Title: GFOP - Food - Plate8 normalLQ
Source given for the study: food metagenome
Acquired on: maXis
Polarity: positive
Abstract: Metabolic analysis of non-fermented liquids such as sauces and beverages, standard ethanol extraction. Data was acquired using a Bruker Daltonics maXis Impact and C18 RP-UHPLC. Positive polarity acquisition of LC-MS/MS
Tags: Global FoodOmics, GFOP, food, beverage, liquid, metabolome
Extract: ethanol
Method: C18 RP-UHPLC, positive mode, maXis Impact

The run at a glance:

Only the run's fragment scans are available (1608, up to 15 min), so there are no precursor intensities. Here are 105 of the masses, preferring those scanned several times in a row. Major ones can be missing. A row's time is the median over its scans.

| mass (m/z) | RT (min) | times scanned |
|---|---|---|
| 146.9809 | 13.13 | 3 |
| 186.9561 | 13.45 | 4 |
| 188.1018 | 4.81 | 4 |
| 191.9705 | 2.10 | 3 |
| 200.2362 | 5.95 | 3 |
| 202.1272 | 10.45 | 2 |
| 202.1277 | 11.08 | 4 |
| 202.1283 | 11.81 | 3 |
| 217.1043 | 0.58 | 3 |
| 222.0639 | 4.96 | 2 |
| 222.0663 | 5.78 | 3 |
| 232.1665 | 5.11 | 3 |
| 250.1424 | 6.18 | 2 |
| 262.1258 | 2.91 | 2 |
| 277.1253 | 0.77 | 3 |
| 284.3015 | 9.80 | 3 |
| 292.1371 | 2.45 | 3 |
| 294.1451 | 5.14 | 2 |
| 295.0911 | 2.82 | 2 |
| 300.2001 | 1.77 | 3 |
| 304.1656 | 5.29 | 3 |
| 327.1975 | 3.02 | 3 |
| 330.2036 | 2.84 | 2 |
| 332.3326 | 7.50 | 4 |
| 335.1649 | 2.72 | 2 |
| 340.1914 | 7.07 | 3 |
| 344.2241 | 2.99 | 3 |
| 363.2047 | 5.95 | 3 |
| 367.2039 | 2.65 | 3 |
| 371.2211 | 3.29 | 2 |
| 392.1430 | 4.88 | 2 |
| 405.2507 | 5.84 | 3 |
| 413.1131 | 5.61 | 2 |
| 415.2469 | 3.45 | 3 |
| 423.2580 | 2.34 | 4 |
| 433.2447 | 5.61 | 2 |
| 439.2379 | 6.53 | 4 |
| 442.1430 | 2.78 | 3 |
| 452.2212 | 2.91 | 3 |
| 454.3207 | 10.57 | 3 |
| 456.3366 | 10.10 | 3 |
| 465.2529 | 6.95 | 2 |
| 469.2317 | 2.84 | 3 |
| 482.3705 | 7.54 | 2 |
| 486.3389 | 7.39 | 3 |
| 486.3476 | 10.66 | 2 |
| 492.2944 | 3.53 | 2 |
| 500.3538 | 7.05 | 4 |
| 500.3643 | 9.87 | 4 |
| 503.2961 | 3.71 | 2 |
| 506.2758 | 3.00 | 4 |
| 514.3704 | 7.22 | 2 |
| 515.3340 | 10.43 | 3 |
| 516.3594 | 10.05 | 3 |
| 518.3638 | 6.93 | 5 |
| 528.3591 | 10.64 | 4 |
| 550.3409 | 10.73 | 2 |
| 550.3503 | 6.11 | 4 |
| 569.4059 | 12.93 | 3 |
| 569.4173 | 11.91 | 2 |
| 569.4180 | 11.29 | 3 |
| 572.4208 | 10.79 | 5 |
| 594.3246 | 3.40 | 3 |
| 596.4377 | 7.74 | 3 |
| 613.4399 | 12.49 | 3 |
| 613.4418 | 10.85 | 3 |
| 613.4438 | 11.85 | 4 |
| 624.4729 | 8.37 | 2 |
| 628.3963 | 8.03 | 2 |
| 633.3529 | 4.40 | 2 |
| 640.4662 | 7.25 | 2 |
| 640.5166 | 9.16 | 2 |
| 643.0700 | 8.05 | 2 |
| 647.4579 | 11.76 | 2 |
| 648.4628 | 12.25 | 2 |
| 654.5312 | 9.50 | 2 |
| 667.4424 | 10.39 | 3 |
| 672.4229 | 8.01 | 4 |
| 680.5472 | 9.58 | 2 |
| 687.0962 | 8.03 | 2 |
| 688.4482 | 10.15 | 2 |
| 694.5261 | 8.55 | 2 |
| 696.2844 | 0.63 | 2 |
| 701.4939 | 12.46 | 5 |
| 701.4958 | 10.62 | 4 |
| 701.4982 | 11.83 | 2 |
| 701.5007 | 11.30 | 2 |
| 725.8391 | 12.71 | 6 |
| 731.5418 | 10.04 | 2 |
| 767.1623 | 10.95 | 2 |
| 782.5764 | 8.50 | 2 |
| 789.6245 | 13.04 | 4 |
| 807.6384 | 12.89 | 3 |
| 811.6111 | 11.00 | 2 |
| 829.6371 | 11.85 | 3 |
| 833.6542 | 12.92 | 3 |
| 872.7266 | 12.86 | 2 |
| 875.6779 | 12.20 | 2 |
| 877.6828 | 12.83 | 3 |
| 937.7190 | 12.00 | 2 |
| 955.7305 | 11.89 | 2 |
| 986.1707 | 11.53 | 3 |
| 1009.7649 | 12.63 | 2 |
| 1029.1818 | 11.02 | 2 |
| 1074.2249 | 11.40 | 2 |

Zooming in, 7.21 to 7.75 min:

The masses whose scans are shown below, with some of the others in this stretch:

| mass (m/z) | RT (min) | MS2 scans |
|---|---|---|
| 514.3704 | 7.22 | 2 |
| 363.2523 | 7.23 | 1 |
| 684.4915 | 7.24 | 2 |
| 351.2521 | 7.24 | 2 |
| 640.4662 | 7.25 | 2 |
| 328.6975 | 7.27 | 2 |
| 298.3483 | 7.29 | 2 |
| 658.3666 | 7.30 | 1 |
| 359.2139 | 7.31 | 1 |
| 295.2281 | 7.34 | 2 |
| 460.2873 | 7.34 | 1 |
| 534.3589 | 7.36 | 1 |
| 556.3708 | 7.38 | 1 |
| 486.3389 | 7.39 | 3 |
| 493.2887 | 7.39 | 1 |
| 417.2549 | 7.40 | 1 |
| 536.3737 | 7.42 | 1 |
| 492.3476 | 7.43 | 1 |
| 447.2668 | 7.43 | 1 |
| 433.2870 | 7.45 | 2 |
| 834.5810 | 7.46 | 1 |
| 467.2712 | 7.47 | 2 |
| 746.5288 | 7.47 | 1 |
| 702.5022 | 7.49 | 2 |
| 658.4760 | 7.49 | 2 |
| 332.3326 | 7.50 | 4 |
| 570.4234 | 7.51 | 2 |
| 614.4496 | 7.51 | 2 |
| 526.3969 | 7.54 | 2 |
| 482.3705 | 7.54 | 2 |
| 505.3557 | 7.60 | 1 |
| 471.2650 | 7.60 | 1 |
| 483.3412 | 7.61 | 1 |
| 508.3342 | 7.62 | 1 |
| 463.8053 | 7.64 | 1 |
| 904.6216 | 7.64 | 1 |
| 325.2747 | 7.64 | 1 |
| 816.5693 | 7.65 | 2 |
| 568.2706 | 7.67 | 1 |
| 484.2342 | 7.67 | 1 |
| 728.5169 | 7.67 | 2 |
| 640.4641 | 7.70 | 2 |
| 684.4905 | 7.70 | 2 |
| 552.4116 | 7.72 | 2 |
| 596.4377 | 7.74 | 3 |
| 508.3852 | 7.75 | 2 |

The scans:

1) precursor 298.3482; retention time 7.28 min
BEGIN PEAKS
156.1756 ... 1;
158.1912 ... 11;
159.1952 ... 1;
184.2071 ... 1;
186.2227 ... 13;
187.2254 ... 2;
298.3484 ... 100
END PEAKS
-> The ion is C20H44N+. Class: Organonitrogen compounds.
Assigned peaks: 156.1756 = C10H22N+; 158.1912 = C10H24N+; 184.2071 = C12H26N+; 186.2227 = C12H28N+; 298.3484 = C20H44N+ (precursor)

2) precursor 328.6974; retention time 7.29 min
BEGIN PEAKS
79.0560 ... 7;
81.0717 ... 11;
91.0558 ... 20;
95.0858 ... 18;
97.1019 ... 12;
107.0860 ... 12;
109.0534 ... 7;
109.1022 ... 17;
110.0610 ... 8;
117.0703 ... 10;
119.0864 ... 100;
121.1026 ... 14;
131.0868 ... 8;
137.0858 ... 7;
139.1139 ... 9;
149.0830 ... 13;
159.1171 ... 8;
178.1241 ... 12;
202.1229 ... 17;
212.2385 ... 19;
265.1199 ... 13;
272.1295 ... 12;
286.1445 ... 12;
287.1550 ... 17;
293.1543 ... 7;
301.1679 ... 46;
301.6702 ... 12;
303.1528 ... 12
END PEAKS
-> Fragments with one fitting formula: 119.0864 C9H11+, 117.0703 C9H9+, 110.0610 C6H8NO+, 107.0860 C8H11+, 97.1019 C7H13+, 95.0858 C7H11+. No formula scored well. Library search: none.

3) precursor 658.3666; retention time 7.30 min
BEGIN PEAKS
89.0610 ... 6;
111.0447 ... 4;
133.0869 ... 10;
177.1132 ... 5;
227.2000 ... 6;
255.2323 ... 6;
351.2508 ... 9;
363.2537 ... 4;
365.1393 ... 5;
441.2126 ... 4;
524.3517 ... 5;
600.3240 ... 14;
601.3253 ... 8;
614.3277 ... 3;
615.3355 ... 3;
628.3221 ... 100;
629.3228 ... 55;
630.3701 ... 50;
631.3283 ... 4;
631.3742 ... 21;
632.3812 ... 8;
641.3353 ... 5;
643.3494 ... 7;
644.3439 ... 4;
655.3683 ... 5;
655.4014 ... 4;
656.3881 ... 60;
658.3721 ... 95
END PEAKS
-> Precursor loses CO to 630.3701. Fragments with one fitting formula: 133.0869 C6H13O3+. No formula scored well. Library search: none.

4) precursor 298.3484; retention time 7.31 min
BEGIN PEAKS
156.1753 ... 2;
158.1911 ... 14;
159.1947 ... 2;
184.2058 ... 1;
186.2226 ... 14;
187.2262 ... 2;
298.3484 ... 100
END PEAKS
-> The ion is C20H44N+. Class: Organonitrogen compounds.
Assigned peaks: 156.1753 = C10H22N+; 158.1911 = C10H24N+; 184.2058 = C12H26N+; 186.2226 = C12H28N+; 298.3484 = C20H44N+ (precursor)

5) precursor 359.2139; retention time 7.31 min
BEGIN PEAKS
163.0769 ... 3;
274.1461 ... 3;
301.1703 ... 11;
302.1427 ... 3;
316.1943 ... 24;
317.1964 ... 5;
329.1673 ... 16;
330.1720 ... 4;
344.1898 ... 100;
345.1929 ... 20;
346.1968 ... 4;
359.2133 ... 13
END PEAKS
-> Tentative formulas, best first: C23H32ClO+ 0.09. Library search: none.

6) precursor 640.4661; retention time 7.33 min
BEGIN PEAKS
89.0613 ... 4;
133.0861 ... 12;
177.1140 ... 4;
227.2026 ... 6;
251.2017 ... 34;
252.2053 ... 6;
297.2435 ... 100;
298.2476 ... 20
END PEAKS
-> Ion C32H66NO11+, likely [M+NH4]+ of C32H62O11; structure open.
Assigned peaks: 133.0861 = C6H13O3+; 251.2017 = C16H27O2+; 297.2435 = C18H33O3+

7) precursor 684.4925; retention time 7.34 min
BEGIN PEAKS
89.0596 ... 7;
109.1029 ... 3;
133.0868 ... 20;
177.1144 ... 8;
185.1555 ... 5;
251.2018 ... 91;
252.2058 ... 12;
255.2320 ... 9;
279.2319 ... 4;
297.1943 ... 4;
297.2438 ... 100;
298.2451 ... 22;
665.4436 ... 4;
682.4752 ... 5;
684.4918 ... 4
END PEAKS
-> Ion C34H70NO12+, likely [M+NH4]+ of C34H66O12; structure open. A better scan would help confirm this.
Assigned peaks: 89.0596 = C4H9O2+; 133.0868 = C6H13O3+; 251.2018 = C16H27O2+; 255.2320 = C16H31O2+; 297.2438 = C18H33O3+; 684.4918 = C34H70NO12+ (precursor)

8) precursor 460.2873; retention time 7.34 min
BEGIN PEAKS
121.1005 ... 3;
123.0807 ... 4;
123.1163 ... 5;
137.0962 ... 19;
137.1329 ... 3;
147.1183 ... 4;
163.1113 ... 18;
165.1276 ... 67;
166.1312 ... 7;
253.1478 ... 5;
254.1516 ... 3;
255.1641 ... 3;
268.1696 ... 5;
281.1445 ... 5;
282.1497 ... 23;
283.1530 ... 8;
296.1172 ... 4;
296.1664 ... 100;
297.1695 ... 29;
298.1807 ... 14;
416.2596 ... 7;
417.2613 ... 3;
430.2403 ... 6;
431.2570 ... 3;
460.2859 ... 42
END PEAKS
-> Fragments with one fitting formula: 165.1276 C11H17O+, 123.1163 C9H15+. No formula scored well. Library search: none.

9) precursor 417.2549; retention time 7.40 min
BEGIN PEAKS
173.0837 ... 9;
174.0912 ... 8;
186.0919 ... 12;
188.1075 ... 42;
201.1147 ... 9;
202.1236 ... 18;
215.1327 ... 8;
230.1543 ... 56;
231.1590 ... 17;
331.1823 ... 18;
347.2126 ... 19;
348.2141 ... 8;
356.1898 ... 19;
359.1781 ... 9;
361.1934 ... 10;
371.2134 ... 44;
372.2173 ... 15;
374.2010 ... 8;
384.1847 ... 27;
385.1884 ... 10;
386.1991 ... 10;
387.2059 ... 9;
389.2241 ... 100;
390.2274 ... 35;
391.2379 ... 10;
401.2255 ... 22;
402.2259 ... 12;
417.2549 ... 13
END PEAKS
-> Precursor loses C2H4 to 389.2241, C2H6O to 371.2134. No formula scored well. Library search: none.

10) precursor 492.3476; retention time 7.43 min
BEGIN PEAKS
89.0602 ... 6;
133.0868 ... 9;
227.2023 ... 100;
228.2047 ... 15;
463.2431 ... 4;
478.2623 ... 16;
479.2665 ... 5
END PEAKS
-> Fragments with one fitting formula: 133.0868 C6H13O3+, 89.0602 C4H9O2+. No formula scored well. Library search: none.

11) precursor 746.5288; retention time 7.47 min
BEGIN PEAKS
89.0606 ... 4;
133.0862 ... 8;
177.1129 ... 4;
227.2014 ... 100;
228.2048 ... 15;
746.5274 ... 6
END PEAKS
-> Likely CCCCCCCCCCCC(=O)OCCOCCOCCOCCOCCOCCOCCOCCOCCOCCOCCOCCO or a close isomer (C36H72O14, [M+NH4]+). Class: Fatty Acyls.
Assigned peaks: 133.0862 = C6H13O3+; 227.2014 = C14H27O2+; 746.5274 = C36H76NO14+ (precursor)

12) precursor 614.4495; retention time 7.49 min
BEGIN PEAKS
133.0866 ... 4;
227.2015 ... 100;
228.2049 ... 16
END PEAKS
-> Likely CCCCCCCCCCCC(=O)OCCOCCOCCOCCOCCOCCOCCOCCOCCO or a close isomer (C30H60O11, [M+NH4]+). Class: Fatty Acyls.
Assigned peaks: 133.0866 = C6H13O3+; 227.2015 = C14H27O2+

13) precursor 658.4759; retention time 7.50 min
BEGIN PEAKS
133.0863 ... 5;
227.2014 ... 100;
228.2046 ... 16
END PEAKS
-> Likely CCCCCCCCCCCC(=O)OCCOCCOCCOCCOCCOCCOCCOCCOCCOCCO or a close isomer (C32H64O12, [M+NH4]+). Class: Fatty Acyls.
Assigned peaks: 133.0863 = C6H13O3+; 227.2014 = C14H27O2+

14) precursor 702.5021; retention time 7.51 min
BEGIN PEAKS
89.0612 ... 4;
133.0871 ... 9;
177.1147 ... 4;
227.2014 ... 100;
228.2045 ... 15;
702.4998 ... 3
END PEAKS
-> Likely CCCCCCCCCCCC(=O)OCCOCCOCCOCCOCCOCCOCCOCCOCCOCCOCCO or a close isomer (C34H68O13, [M+NH4]+). Class: Fatty Acyls.
Assigned peaks: 227.2014 = C14H27O2+; 702.4998 = C34H72NO13+ (precursor)

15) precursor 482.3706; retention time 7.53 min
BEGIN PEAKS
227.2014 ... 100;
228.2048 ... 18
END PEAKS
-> Likely CCCCCCCCCCCC(=O)OCCOCCOCCOCCOCCOCCO or a close isomer (C24H48O8, [M+NH4]+). Class: Fatty Acyls.
Assigned peaks: 227.2014 = C14H27O2+

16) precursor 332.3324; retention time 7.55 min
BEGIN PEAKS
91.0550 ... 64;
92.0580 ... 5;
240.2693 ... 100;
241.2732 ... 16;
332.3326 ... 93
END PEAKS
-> Benzyl-dimethyl-tetradecylammonium, CCCCCCCCCCCCCC[N+](C)(C)Cc1ccccc1 or a close isomer (C23H42N, [M]+). Class: Benzene and substituted derivatives.
Assigned peaks: 91.0550 = C7H7+; 240.2693 = C16H34N+ loss of C7H8; 332.3326 = C23H42N+ (precursor)

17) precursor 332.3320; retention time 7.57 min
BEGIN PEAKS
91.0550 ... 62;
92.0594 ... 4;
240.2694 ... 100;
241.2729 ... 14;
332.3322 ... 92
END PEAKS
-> Benzyl-dimethyl-tetradecylammonium, CCCCCCCCCCCCCC[N+](C)(C)Cc1ccccc1 or a close isomer (C23H42N, [M]+). Class: Benzene and substituted derivatives.
Assigned peaks: 91.0550 = C7H7+; 240.2694 = C16H34N+ loss of C7H8; 332.3322 = C23H42N+ (precursor)

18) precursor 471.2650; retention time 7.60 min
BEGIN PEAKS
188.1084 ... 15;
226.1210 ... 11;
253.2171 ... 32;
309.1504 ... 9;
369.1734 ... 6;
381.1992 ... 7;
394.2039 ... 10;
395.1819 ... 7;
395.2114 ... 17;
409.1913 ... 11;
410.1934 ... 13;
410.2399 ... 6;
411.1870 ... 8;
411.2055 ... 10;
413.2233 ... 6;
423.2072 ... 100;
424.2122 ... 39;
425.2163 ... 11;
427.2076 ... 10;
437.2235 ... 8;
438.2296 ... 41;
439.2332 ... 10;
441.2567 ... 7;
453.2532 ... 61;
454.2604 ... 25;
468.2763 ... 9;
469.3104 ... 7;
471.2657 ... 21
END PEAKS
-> Tentative composition C30H35N2O3+.
Assigned peaks: 394.2039 = C27H26N2O+•; 395.2114 = C27H27N2O+ loss of C3H8O2; 409.1913 = C27H25N2O2+; 411.2055 = C27H27N2O2+ loss of C3H8O; 413.2233 = C27H29N2O2+ loss of C3H6O; 423.2072 = C28H27N2O2+; 437.2235 = C29H29N2O2+; 438.2296 = C29H30N2O2+•; 453.2532 = C30H33N2O2+ loss of H2O; 454.2604 = C30H34N2O2+•; 471.2657 = C30H35N2O3+ (precursor)

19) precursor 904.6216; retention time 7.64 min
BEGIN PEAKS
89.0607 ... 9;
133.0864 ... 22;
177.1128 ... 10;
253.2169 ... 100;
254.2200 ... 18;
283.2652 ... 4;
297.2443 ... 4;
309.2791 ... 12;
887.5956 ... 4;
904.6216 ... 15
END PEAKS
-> Fragments with one fitting formula: 133.0864 C6H13O3+, 89.0607 C4H9O2+. No formula scored well. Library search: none.

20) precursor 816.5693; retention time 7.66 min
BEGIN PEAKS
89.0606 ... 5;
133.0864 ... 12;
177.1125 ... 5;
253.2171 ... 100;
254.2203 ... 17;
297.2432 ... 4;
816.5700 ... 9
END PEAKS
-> Tentative composition C40H82NO15+. This spectrum alone may not be enough to confirm it.
Assigned peaks: 89.0606 = C4H9O2+; 133.0864 = C6H13O3+; 177.1125 = C8H17O4+; 253.2171 = C16H29O2+; 816.5700 = C40H82NO15+ (precursor)
Ranked candidates for C40H78O15 [M+NH4]+: CCCCCCCC(=O)OCCOCCOCCOCCOCCOCCOCCOCCOCCOCCOCCOCCOC(=O)CCCCCCC 23%; CCCCCCCCCC(=O)OCCOCCOCCOCCOCCOCCOCCOCCOCCOCCOCCOCCOC(=O)CCCCC 6%; CCCCC(CC)C(=O)OCCOCCOCCOCCOCCOCCOCCOCCOCCOCCOCCOCCOC(=O)C(CC)CCCC 6%; CCCCCCCC(=O)OCCOCCOCCOCCOCCOCCOCCOCCOCCOCCOCCOCCOC(=O)C(CC)CCCC 5%; none of these 60%

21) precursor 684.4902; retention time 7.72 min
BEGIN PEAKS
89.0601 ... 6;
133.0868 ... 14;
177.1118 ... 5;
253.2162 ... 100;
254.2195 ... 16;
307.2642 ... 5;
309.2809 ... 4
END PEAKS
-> Fragments with one fitting formula: 133.0868 C6H13O3+, 89.0601 C4H9O2+. No formula scored well. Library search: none.

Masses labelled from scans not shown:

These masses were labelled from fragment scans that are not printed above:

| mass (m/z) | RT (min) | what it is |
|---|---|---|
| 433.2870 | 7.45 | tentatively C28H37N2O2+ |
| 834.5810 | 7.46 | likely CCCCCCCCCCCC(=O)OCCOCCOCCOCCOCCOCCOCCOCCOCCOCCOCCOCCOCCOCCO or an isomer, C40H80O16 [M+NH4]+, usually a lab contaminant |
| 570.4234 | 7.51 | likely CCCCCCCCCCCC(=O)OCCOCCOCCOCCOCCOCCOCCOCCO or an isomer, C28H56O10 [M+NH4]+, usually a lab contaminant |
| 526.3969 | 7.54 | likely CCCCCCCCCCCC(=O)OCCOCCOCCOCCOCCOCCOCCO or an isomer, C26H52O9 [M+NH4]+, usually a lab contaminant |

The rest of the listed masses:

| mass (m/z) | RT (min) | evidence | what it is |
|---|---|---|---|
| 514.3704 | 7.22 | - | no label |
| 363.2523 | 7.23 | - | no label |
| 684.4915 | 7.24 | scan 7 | probably C34H66O12 [M+NH4]+, in a PEG-type series, so probably a contaminant |
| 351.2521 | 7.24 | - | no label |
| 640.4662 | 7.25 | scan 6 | probably C32H62O11 [M+NH4]+, in a PEG-type series, so probably a contaminant |
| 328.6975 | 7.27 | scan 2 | no label |
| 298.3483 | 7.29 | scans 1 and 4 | C20H44N+ |
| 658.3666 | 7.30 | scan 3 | no label |
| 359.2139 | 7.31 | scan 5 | no label |
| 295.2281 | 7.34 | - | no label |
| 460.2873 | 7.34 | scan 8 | no label |
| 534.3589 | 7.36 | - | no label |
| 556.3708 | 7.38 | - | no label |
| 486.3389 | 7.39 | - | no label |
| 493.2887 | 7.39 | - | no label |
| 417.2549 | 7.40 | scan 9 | no label |
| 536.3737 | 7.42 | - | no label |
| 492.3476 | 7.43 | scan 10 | no label |
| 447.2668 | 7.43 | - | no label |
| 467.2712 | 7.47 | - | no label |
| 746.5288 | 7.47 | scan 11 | likely CCCCCCCCCCCC(=O)OCCOCCOCCOCCOCCOCCOCCOCCOCCOCCOCCOCCO or an isomer, C36H72O14 [M+NH4]+, usually a lab contaminant |
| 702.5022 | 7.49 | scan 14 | likely CCCCCCCCCCCC(=O)OCCOCCOCCOCCOCCOCCOCCOCCOCCOCCOCCO or an isomer, C34H68O13 [M+NH4]+, usually a lab contaminant |
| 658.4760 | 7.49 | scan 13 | likely CCCCCCCCCCCC(=O)OCCOCCOCCOCCOCCOCCOCCOCCOCCOCCO or an isomer, C32H64O12 [M+NH4]+, usually a lab contaminant |
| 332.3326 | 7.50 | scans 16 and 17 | Benzyl-dimethyl-tetradecylammonium or an isomer, C23H42N [M]+, usually a lab contaminant |
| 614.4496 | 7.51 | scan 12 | likely CCCCCCCCCCCC(=O)OCCOCCOCCOCCOCCOCCOCCOCCOCCO or an isomer, C30H60O11 [M+NH4]+, usually a lab contaminant |
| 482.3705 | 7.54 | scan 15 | likely CCCCCCCCCCCC(=O)OCCOCCOCCOCCOCCOCCO or an isomer, C24H48O8 [M+NH4]+, usually a lab contaminant |
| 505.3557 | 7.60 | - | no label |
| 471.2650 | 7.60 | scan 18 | tentatively C30H35N2O3+ |
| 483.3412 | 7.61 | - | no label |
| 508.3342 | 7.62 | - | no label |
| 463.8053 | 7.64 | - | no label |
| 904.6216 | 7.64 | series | probably a PEG-type polymer or detergent, one of a series 44.026 Da apart in neutral mass |
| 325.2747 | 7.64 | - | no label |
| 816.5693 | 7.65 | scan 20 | tentatively C40H82NO15+, in a PEG-type series, so probably a contaminant |
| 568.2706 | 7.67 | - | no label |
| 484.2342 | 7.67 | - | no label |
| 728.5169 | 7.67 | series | probably a PEG-type polymer or detergent, one of a series 44.026 Da apart in neutral mass |
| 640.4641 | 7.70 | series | probably a PEG-type polymer or detergent, one of a series 44.026 Da apart in neutral mass |
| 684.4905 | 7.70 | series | probably a PEG-type polymer or detergent, one of a series 44.026 Da apart in neutral mass |
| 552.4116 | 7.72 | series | probably a PEG-type polymer or detergent, one of a series 44.026 Da apart in neutral mass |
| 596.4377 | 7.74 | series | probably a PEG-type polymer or detergent, one of a series 44.026 Da apart in neutral mass |
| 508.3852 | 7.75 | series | probably a PEG-type polymer or detergent, one of a series 44.026 Da apart in neutral mass |